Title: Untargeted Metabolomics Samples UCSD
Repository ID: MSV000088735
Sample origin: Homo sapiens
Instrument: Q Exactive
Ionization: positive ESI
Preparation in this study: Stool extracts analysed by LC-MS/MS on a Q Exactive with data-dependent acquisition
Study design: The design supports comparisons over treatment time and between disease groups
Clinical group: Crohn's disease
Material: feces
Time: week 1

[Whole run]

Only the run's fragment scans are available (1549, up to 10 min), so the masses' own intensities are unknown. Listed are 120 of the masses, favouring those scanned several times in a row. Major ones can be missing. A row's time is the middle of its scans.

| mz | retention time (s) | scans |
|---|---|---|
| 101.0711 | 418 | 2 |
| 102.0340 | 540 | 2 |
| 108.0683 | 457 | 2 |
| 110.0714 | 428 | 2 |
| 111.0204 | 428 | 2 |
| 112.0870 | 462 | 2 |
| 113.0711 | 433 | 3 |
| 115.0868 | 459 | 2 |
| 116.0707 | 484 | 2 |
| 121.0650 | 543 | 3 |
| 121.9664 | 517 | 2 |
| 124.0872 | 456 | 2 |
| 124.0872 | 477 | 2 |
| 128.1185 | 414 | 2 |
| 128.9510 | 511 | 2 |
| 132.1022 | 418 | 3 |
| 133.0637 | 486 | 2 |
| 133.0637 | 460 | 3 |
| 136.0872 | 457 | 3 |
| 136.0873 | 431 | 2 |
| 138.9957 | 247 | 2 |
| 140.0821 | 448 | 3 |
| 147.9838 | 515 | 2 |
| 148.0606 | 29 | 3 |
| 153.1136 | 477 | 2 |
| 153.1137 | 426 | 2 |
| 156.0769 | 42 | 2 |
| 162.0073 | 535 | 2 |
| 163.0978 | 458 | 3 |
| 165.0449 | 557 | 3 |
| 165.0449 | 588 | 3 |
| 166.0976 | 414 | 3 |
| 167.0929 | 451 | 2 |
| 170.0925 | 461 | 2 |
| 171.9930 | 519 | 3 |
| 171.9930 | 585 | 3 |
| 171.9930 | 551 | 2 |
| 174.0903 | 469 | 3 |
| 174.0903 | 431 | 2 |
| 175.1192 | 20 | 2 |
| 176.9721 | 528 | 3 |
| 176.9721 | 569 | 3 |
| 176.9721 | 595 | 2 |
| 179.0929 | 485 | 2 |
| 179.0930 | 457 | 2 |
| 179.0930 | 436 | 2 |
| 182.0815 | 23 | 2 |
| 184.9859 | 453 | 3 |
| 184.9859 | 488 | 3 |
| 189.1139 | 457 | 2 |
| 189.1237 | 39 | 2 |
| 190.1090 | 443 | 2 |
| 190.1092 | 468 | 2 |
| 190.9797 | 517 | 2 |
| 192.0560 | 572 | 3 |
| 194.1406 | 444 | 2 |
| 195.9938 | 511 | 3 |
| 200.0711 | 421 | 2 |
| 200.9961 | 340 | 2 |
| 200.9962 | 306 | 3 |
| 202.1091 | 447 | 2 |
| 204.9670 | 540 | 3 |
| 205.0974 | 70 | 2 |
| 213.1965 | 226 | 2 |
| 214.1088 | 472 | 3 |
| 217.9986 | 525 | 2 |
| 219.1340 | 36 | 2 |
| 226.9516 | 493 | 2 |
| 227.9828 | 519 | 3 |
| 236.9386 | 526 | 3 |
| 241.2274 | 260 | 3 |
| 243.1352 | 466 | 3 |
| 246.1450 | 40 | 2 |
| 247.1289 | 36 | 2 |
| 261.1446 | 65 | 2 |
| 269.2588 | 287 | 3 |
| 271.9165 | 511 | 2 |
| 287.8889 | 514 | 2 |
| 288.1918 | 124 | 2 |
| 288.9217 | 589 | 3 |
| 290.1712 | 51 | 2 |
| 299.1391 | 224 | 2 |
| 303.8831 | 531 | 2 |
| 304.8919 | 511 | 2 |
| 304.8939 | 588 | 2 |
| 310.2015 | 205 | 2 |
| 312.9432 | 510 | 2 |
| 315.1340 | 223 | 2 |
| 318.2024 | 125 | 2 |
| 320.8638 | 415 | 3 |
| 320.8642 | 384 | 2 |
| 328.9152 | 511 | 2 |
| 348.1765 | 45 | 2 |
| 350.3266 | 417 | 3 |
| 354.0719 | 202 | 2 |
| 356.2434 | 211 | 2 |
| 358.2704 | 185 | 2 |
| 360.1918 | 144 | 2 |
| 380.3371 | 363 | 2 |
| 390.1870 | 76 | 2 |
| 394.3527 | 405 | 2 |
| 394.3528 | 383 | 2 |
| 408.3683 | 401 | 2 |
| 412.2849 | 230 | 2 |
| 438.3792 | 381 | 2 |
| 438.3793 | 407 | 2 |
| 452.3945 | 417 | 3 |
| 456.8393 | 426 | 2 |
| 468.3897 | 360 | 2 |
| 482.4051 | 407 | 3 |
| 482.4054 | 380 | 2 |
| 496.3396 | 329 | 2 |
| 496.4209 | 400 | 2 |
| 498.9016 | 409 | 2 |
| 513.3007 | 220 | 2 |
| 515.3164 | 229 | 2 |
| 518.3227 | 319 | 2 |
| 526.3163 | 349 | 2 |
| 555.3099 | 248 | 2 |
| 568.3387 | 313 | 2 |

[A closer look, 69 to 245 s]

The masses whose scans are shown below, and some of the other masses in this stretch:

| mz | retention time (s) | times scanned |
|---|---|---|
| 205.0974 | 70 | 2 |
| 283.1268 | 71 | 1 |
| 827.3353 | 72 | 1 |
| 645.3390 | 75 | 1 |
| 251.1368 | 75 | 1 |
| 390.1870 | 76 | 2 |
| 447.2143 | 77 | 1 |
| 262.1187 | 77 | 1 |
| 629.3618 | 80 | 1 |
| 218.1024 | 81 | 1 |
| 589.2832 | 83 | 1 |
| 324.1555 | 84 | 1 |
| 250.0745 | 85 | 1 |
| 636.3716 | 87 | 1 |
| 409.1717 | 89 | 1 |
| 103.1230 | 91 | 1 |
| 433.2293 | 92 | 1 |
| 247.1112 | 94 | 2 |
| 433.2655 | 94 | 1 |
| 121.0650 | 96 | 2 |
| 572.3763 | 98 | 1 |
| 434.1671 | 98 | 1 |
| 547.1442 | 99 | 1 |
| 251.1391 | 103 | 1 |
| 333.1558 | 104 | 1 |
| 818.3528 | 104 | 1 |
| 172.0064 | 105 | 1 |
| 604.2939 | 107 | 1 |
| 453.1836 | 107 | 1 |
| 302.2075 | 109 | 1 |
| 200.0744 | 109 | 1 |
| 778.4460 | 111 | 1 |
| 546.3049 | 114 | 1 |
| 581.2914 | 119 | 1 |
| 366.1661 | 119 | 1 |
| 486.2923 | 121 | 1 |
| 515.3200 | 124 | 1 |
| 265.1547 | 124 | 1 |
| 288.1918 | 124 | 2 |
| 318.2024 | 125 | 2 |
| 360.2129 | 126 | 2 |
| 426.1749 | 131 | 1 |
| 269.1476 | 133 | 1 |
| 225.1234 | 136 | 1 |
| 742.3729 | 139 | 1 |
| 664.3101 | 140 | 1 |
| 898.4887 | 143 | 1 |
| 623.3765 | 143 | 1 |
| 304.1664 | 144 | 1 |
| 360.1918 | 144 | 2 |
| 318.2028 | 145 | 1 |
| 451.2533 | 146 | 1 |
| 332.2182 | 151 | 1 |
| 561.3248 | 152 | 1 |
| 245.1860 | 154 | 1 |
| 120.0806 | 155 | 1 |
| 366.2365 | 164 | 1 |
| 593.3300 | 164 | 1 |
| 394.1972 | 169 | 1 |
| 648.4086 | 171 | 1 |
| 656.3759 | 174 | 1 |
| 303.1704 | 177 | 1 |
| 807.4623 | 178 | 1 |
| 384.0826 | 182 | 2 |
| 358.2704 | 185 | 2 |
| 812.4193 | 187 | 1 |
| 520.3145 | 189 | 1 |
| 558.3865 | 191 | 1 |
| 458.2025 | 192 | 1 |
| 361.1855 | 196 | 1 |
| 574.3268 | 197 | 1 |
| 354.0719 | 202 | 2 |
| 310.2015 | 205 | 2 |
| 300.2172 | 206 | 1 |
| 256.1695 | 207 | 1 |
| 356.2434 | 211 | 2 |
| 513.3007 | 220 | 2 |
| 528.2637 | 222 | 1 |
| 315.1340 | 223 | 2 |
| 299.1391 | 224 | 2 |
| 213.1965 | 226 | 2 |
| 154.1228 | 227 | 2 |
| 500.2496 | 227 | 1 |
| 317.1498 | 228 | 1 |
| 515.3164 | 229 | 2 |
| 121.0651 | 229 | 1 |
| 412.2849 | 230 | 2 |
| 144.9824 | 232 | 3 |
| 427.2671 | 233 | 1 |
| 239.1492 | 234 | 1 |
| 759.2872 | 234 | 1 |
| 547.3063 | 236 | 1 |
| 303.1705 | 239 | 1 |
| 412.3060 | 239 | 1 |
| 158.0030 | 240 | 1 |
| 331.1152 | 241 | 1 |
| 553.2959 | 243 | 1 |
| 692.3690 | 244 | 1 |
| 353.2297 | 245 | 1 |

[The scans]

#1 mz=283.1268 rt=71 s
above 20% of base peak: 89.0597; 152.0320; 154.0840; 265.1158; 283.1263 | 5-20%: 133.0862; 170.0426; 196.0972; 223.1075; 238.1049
[M+Na]+ of C11H20N2O5; probably gamma-Glutamylleucine, CC(C)CC(NC(=O)CCC(N)C(=O)O)C(=O)O or a near isomer. Likely class: Carboxylic acids and derivatives.
Assigned peaks: 89.0597: C4H9O2+; 133.0862: C6H13O3+; 152.0320: C5H7NNaO3+; 154.0840: C6H13NNaO2+; 170.0426: C5H9NNaO4+; 196.0972: C10H14NO3+; 223.1075: C11H15N2O3+; 238.1049: C10H17NNaO4+ loss of CH3NO; 265.1158: C11H18N2NaO4+ loss of H2O; 283.1263: C11H20N2NaO5+ precursor
Chance of each structure for C11H20N2O5 [M+Na]+: gamma-Glutamylleucine, CC(C)CC(NC(=O)CCC(N)C(=O)O)C(=O)O (29%); gamma-Glu-Ile, CCC(C)C(NC(=O)CCC(N)C(=O)O)C(=O)O (4%); none of these (67%)

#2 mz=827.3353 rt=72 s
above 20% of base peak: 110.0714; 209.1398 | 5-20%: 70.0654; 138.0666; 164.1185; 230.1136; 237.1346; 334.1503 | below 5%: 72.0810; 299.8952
Fragments with one fitting formula: 164.1185 C9H14N3+, 138.0666 C6H8N3O+, 110.0714 C5H8N3+, 70.0654 C4H8N+.

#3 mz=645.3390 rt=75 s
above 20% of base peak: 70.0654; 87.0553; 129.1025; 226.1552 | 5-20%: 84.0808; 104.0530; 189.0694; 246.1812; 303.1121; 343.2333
Fragments with one fitting formula: 129.1025 C6H13N2O+, 87.0553 C3H7N2O+, 84.0808 C5H10N+, 70.0654 C4H8N+.

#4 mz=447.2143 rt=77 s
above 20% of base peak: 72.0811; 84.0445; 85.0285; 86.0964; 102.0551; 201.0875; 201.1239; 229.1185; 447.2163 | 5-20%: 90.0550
Fragments with one fitting formula: 102.0551 C4H8NO2+, 90.0550 C3H8NO2+, 86.0964 C5H12N+, 85.0285 C4H5O2+, 84.0445 C4H6NO+, 72.0811 C4H10N+. Candidate ion formulas, none certain: C20H32FN2O8+ 0.09.

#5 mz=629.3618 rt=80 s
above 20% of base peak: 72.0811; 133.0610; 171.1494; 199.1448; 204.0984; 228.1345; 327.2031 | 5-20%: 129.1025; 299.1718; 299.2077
Fragments with one fitting formula: 171.1494 C9H19N2O+, 129.1025 C6H13N2O+, 72.0811 C4H10N+.

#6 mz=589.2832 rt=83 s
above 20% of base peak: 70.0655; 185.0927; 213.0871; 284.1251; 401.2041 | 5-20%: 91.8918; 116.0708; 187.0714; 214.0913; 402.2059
Ion C24H41N6O11+, likely [M+H]+ of C24H40N6O11; structure open.
Assigned peaks: 70.0655: C4H8N+; 116.0708: C5H10NO2+; 185.0927: C8H13N2O3+; 187.0714: C7H11N2O4+; 213.0871: C9H13N2O4+; 284.1251: C12H18N3O5+; 401.2041: C17H29N4O7+

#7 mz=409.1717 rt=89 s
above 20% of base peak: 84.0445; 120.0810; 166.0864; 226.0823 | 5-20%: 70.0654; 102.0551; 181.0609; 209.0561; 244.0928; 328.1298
Tentatively Glu-Asn-Phe, NC(=O)CC(NC(=O)C(N)CCC(=O)O)C(=O)NC(Cc1ccccc1)C(=O)O or a related isomer (C18H24N4O7, [M+H]+). Likely class: Polypeptides.
Assigned peaks: 70.0654: C4H8N+; 84.0445: C4H6NO+; 102.0551: C4H8NO2+; 120.0810: C8H10N+; 166.0864: C9H12NO2+; 181.0609: C8H9N2O3+; 209.0561: C9H9N2O4+; 226.0823: C9H12N3O4+; 244.0928: C9H14N3O5+; 328.1298: C17H18N3O4+

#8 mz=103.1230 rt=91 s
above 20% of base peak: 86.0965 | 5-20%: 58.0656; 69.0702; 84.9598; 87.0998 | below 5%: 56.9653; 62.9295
[M+H]+ of C5H14N2; best candidate, uncertain: Cadaverine, NCCCCCN. This spectrum alone may not be enough to confirm it.
Assigned peaks: 58.0656: C3H8N+ loss of C2H7N; 86.0965: C5H12N+ loss of NH3
Chance of each structure for C5H14N2 [M+H]+: Cadaverine, NCCCCCN (51%); none of these (49%)

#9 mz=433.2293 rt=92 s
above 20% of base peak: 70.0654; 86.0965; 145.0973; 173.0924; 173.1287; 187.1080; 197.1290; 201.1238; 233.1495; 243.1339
Best ion formula, uncertain: C18H33N4O8+.
Assigned peaks: 70.0654: C4H8N+; 86.0965: C5H12N+; 145.0973: C6H13N2O2+; 173.0924: C7H13N2O3+; 173.1287: C8H17N2O2+; 187.1080: C8H15N2O3+; 197.1290: C10H17N2O2+; 201.1238: C9H17N2O3+; 233.1495: C10H21N2O4+; 243.1339: C11H19N2O4+

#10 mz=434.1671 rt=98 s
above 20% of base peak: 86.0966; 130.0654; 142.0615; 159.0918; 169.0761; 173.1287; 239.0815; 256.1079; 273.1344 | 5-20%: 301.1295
Candidate ion formulas, none certain: C19H24N5O7+ 0.72. Top candidate: [M+H]+ of C19H23N5O7. Assuming C19H24N5O7+: fragment formulas: 256.1079 C14H14N3O2+, 239.0815 C14H11N2O2+, 173.1287 C8H17N2O2+, 169.0761 C11H9N2+, 159.0918 C10H11N2+, 142.0615 C5H8N3O2+, 130.0654 C9H8N+, 86.0966 C5H12N+.

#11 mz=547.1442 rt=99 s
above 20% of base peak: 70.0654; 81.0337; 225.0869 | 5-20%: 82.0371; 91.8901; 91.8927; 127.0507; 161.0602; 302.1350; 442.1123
Fragments with one fitting formula: 127.0507 C5H7N2O2+, 81.0337 C5H5O+, 70.0654 C4H8N+.

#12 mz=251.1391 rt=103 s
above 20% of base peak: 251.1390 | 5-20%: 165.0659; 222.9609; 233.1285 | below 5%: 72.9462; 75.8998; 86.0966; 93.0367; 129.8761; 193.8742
Ion C13H19N2O3+, likely [M+H]+ of C13H18N2O3; structure open.

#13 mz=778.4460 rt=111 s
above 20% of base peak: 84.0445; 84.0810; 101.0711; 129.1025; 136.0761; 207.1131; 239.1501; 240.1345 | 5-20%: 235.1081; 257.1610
Best ion formula, uncertain: C36H60N9O10+.
Assigned peaks: 84.0445: C4H6NO+; 84.0810: C5H10N+; 101.0711: C4H9N2O+; 129.1025: C6H13N2O+; 136.0761: C8H10NO+; 207.1131: C11H15N2O2+; 235.1081: C12H15N2O3+; 240.1345: C11H18N3O3+; 257.1610: C11H21N4O3+

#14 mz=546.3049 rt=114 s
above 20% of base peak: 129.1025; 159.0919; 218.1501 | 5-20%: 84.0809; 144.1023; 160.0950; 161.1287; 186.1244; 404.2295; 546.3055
Fragments with one fitting formula: 161.1287 C7H17N2O2+, 159.0919 C10H11N2+, 144.1023 C7H14NO2+, 129.1025 C6H13N2O+, 84.0809 C5H10N+.

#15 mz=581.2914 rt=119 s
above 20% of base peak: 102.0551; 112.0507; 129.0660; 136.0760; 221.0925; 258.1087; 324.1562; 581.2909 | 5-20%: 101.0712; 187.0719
Fragments with one fitting formula: 136.0760 C8H10NO+, 129.0660 C5H9N2O2+, 112.0507 C4H6N3O+, 102.0551 C4H8NO2+, 101.0712 C4H9N2O+. Candidate ion formulas, none certain: C24H42N6NaO9+ 0.10.

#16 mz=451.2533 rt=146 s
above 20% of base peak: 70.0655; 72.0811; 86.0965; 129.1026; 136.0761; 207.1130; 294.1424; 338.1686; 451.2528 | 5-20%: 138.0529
Best ion formula, uncertain: C20H36N4NaO6+.
Assigned peaks: 70.0655: C4H8N+; 72.0811: C4H10N+; 86.0965: C5H12N+; 129.1026: C6H13N2O+; 136.0761: C8H10NO+; 138.0529: C5H9NNaO2+; 207.1130: C11H15N2O2+; 294.1424: C12H21N3NaO4+; 338.1686: C14H25N3NaO5+; 451.2528: C20H36N4NaO6+ precursor

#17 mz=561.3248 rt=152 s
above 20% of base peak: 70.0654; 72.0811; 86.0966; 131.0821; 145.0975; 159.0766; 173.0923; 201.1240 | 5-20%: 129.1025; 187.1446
Candidate ion formulas, none certain: C24H45N6O9+ 0.57. Top candidate: [M+H]+ of C24H44N6O9. Assuming C24H45N6O9+: fragment formulas: 201.1240 C9H17N2O3+, 187.1446 C9H19N2O2+, 173.0923 C7H13N2O3+, 159.0766 C6H11N2O3+, 145.0975 C6H13N2O2+, 131.0821 C5H11N2O2+, 129.1025 C6H13N2O+, 86.0966 C5H12N+, 72.0811 C4H10N+, 70.0654 C4H8N+.

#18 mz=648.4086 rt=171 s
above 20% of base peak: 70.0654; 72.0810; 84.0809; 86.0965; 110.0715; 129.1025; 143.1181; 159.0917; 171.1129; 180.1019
Fragments with one fitting formula: 171.1129 C8H15N2O2+, 159.0917 C10H11N2+, 143.1181 C7H15N2O+, 129.1025 C6H13N2O+, 110.0715 C5H8N3+, 86.0965 C5H12N+, 84.0809 C5H10N+, 72.0810 C4H10N+, 70.0654 C4H8N+. Candidate ion formulas, none certain: C32H54N7O7+ 0.10.

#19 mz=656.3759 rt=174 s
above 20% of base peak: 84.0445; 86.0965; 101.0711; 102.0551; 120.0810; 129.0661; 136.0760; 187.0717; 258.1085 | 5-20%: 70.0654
Candidate ion formulas, none certain: C32H54N3O11+ 0.63. Assuming C32H54N3O11+: assigned product ions: 258.1085 C10H16N3O5+, 187.0717 C7H11N2O4+, 136.0760 C8H10NO+, 129.0661 C5H9N2O2+, 120.0810 C8H10N+, 102.0551 C4H8NO2+, 101.0711 C4H9N2O+, 86.0965 C5H12N+, 84.0445 C4H6NO+, 70.0654 C4H8N+.

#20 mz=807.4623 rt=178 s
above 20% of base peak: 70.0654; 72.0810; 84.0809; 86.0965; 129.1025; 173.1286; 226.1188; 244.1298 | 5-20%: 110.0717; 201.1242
Fragments with one fitting formula: 173.1286 C8H17N2O2+, 129.1025 C6H13N2O+, 110.0717 C5H8N3+, 86.0965 C5H12N+, 84.0809 C5H10N+, 72.0810 C4H10N+, 70.0654 C4H8N+.

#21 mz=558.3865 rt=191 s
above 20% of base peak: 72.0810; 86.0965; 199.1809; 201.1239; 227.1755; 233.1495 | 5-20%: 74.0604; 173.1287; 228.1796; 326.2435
Tentatively CCC(C)C(NC(=O)C(N)CC(C)C)C(=O)NC(CO)C(=O)NC(CC(C)C)C(=O)NC(CC(C)C)C(=O)O or a related isomer (C27H51N5O7, [M+H]+).
Assigned peaks: 72.0810: C4H10N+; 74.0604: C3H8NO+; 86.0965: C5H12N+; 173.1287: C8H17N2O2+; 199.1809: C11H23N2O+; 201.1239: C9H17N2O3+; 227.1755: C12H23N2O2+; 233.1495: C10H21N2O4+; 326.2435: C17H32N3O3+

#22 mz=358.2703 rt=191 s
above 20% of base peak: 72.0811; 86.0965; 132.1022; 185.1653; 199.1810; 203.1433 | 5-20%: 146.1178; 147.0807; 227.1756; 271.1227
Ion C18H36N3O4+, likely [M+H]+ of C18H35N3O4; structure open. A better scan would help confirm this.
Assigned peaks: 72.0811: C4H10N+; 86.0965: C5H12N+; 132.1022: C6H14NO2+; 146.1178: C7H16NO2+; 147.0807: C10H11O+; 185.1653: C10H21N2O+; 199.1810: C11H23N2O+; 227.1756: C12H23N2O2+
Chance of each structure for C18H35N3O4 [M+H]+: Leu-leu-leu, CC(C)CC(N)C(=O)NC(CC(C)C)C(=O)NC(CC(C)C)C(=O)O (13%); Ile-Ile-Ile, CCC(C)C(N)C(=O)NC(C(=O)NC(C(=O)O)C(C)CC)C(C)CC (3%); none of these (84%)

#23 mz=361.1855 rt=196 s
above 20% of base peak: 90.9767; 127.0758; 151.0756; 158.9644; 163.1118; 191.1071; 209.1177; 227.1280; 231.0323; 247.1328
Fragments with one fitting formula: 163.1118 C11H15O+, 151.0756 C9H11O2+, 127.0758 C7H11O2+.

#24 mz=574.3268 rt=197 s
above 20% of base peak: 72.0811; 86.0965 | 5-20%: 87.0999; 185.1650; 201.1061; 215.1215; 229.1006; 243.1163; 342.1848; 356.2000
Best ion formula, uncertain: C26H48N5O7S+.
Assigned peaks: 72.0811: C4H10N+; 86.0965: C5H12N+; 185.1650: C10H21N2O+; 201.1061: C9H17N2OS+; 215.1215: C10H19N2OS+; 342.1848: C16H28N3O3S+; 356.2000: C17H30N3O3S+

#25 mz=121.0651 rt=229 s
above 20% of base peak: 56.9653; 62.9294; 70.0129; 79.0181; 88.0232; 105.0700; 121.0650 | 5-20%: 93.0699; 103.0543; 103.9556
Composition C8H9O+; not identified further.

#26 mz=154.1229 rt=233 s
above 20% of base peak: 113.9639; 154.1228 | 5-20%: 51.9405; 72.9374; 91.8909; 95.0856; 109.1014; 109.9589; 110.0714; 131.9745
Reads as inorganic or metal-containing ion.

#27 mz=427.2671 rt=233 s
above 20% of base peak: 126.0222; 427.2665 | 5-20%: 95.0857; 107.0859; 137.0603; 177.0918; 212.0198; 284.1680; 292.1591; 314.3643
Best ion formula, uncertain: C21H40NaO7+. Another ion of the same compound would help confirm this.

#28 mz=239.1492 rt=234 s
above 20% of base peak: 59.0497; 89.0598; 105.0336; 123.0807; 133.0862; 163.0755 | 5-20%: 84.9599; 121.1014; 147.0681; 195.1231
Composition C10H23O6+; not identified further.
Assigned peaks: 59.0497: C3H7O+; 89.0598: C4H9O2+; 105.0336: C7H5O+; 121.1014: C9H13+; 123.0807: C8H11O+; 133.0862: C6H13O3+; 195.1231: C8H19O5+ loss of C2H4O

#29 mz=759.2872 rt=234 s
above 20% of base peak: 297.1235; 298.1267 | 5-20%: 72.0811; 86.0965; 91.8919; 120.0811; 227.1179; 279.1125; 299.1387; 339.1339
Ion C39H43N4O12+, likely [M+H]+ of C39H42N4O12; structure open. Likely class: Tetrapyrroles and derivatives. A better scan would help confirm this.
Assigned peaks: 72.0811: C4H10N+; 86.0965: C5H12N+; 120.0811: C8H10N+; 227.1179: C14H15N2O+; 279.1125: C17H15N2O2+; 297.1235: C17H17N2O3+; 299.1387: C17H19N2O3+; 339.1339: C19H19N2O4+

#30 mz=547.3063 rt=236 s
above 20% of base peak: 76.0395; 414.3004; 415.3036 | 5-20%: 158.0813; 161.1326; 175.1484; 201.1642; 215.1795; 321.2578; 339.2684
Composition C26H47N2O8S+; not identified further.

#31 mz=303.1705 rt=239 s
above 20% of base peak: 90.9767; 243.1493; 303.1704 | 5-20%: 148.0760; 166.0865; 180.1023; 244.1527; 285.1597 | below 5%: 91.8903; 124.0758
Ion C17H23N2O3+, likely [M+H]+ of C17H22N2O3; structure open.
Assigned peaks: 124.0758: C7H10NO+; 148.0760: C9H10NO+; 166.0865: C9H12NO2+; 180.1023: C10H14NO2+; 243.1493: C15H19N2O+ loss of C2H4O2; 285.1597: C17H21N2O2+ loss of H2O; 303.1704: C17H23N2O3+ precursor
Chance of each structure for C17H22N2O3 [M+H]+: CCC1=C(C)C(=O)NC1=Cc1[nH]c(C)c(CCC(=O)O)c1C (29%); none of these (71%)

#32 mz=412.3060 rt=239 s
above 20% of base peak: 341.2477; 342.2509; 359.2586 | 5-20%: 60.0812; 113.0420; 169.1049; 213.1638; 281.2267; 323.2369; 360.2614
[M+NH4]+ of C23H38O5; best candidate, uncertain: Norcholic acid, CC(CC(=O)O)C1CCC2C3C(O)CC4CC(O)CCC4(C)C3CC(O)C12C. Likely class: Steroids and steroid derivatives.
Assigned peaks: 213.1638: C16H21+; 281.2267: C21H29+; 323.2369: C23H31O+; 341.2477: C23H33O2+; 359.2586: C23H35O3+ loss of 2 H2O + NH3
Chance of each structure for C23H38O5 [M+NH4]+: Norcholic acid, CC(CC(=O)O)C1CCC2C3C(O)CC4CC(O)CCC4(C)C3CC(O)C12C (51%); CC(CCC(=O)O)C1CCC2C1C(O)CC1C2C(O)CC2CC(O)CCC21C (8%); CC(CCC(=O)O)C1CCC2C3C(O)CC4CC(O)CCC4C3CC(O)C12C (5%); Noravicholic acid, CC(CC(=O)O)C1C(O)CC2C3C(O)CC4CC(O)CCC4(C)C3CCC21C (4%); CC(CCC(=O)O)C1C(O)CC2C1CCC1C2C(O)CC2CC(O)CCC21C (4%); none of these (28%)

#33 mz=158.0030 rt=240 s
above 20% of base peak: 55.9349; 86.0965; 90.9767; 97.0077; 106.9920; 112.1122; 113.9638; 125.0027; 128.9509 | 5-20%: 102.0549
No confident match or formula.

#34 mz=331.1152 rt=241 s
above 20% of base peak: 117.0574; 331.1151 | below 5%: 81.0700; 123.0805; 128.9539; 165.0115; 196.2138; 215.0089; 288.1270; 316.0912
Composition C16H20NaO6+; not identified further. Another ion of the same compound would help confirm this.

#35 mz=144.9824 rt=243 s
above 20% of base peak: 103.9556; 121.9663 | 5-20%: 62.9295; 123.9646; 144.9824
Reads as inorganic or metal-containing ion.

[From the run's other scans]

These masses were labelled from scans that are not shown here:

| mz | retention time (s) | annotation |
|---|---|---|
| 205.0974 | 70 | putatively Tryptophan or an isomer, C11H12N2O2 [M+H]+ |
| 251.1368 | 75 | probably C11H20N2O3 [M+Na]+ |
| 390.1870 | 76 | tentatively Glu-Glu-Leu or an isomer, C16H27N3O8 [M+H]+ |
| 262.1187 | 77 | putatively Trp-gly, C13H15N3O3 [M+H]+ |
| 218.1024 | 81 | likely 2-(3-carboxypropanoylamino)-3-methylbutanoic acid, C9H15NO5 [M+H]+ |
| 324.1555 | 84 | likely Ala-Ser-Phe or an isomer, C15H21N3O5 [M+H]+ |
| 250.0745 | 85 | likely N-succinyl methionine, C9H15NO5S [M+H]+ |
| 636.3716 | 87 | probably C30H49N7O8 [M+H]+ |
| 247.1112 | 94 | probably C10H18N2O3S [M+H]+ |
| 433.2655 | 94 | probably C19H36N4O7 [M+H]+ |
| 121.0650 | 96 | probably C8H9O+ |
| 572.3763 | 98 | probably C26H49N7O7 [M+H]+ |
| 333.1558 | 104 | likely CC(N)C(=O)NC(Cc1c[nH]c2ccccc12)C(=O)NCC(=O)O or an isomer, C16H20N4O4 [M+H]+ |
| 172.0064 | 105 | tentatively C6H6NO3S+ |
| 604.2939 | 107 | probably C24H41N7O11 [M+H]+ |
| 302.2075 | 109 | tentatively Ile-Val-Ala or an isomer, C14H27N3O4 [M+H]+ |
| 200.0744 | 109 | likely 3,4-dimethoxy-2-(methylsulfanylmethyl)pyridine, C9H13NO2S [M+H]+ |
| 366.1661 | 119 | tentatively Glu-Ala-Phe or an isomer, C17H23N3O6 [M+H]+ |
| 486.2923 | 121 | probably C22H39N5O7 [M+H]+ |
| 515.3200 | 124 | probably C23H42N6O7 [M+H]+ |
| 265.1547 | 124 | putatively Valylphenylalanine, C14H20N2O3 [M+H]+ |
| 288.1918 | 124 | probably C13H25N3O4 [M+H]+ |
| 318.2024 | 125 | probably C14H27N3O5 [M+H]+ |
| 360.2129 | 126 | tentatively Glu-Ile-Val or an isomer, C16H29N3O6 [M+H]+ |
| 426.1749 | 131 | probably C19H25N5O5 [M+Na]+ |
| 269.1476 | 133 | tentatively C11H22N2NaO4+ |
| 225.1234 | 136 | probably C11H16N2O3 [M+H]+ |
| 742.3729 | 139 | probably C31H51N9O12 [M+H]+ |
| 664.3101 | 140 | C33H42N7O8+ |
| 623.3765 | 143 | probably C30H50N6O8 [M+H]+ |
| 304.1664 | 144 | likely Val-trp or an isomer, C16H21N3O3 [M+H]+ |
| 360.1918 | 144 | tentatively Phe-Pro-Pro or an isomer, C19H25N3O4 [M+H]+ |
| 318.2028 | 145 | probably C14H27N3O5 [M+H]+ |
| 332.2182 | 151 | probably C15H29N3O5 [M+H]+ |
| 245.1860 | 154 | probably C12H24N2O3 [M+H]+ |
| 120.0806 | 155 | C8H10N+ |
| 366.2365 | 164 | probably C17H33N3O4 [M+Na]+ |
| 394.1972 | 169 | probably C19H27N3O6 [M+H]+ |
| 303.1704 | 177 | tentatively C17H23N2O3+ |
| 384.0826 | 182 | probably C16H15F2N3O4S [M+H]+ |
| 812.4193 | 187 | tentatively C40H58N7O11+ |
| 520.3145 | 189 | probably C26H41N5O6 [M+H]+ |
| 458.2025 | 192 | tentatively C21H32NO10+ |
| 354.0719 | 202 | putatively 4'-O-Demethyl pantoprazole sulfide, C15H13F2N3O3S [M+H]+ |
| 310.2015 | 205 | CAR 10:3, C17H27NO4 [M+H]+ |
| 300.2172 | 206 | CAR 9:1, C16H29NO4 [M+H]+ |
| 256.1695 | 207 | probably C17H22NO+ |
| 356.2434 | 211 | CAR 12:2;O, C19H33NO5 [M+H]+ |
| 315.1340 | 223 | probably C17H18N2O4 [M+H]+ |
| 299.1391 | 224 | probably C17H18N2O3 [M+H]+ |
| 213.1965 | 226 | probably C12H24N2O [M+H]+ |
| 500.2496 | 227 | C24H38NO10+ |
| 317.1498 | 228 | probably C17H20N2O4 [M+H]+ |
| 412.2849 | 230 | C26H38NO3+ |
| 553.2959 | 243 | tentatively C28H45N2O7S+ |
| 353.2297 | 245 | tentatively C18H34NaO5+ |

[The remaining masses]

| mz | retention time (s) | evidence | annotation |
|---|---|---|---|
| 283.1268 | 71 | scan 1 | likely gamma-Glutamylleucine or an isomer, C11H20N2O5 [M+Na]+ |
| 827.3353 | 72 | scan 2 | unknown |
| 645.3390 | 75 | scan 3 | unknown |
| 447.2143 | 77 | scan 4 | unknown |
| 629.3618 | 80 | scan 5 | unknown |
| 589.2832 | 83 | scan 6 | probably C24H40N6O11 [M+H]+ |
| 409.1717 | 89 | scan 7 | tentatively Glu-Asn-Phe or an isomer, C18H24N4O7 [M+H]+ |
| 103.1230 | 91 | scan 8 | tentatively Cadaverine, C5H14N2 [M+H]+ |
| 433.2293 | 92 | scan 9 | tentatively C18H33N4O8+ |
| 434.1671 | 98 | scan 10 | unknown |
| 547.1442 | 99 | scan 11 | unknown |
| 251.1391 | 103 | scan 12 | probably C13H18N2O3 [M+H]+ |
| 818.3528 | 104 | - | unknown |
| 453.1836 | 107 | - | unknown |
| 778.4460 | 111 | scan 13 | tentatively C36H60N9O10+ |
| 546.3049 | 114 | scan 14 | unknown |
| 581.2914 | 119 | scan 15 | unknown |
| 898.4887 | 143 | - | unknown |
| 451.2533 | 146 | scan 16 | tentatively C20H36N4NaO6+ |
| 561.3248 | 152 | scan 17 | unknown |
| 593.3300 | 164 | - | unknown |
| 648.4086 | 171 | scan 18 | unknown |
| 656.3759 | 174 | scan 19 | unknown |
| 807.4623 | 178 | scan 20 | unknown |
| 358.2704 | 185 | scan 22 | probably C18H35N3O4 [M+H]+ |
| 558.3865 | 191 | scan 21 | tentatively CCC(C)C(NC(=O)C(N)CC(C)C)C(=O)NC(CO)C(=O)NC(CC(C)C)C(=O)NC(CC(C)C)C(=O)O or an isomer, C27H51N5O7 [M+H]+ |
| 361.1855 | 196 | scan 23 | unknown |
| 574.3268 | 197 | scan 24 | tentatively C26H48N5O7S+ |
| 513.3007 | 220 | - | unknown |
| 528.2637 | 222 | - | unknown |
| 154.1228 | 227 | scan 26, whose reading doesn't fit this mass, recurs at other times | unknown (perhaps background, or a peak's tail) |
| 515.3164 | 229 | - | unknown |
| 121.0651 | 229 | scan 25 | probably C8H9O+ |
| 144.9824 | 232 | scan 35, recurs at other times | probably an inorganic or metal-containing ion (perhaps background, or a peak's tail) |
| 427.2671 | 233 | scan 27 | tentatively C21H40NaO7+ |
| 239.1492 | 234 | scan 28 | C10H23O6+ |
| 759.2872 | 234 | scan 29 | probably C39H42N4O12 [M+H]+ |
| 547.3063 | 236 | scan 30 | probably C26H47N2O8S+ |
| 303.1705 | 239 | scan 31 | probably C17H22N2O3 [M+H]+ |
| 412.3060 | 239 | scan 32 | tentatively Norcholic acid, C23H38O5 [M+NH4]+ |
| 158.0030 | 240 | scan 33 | unknown |
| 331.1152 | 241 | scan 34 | probably C16H20NaO6+ |
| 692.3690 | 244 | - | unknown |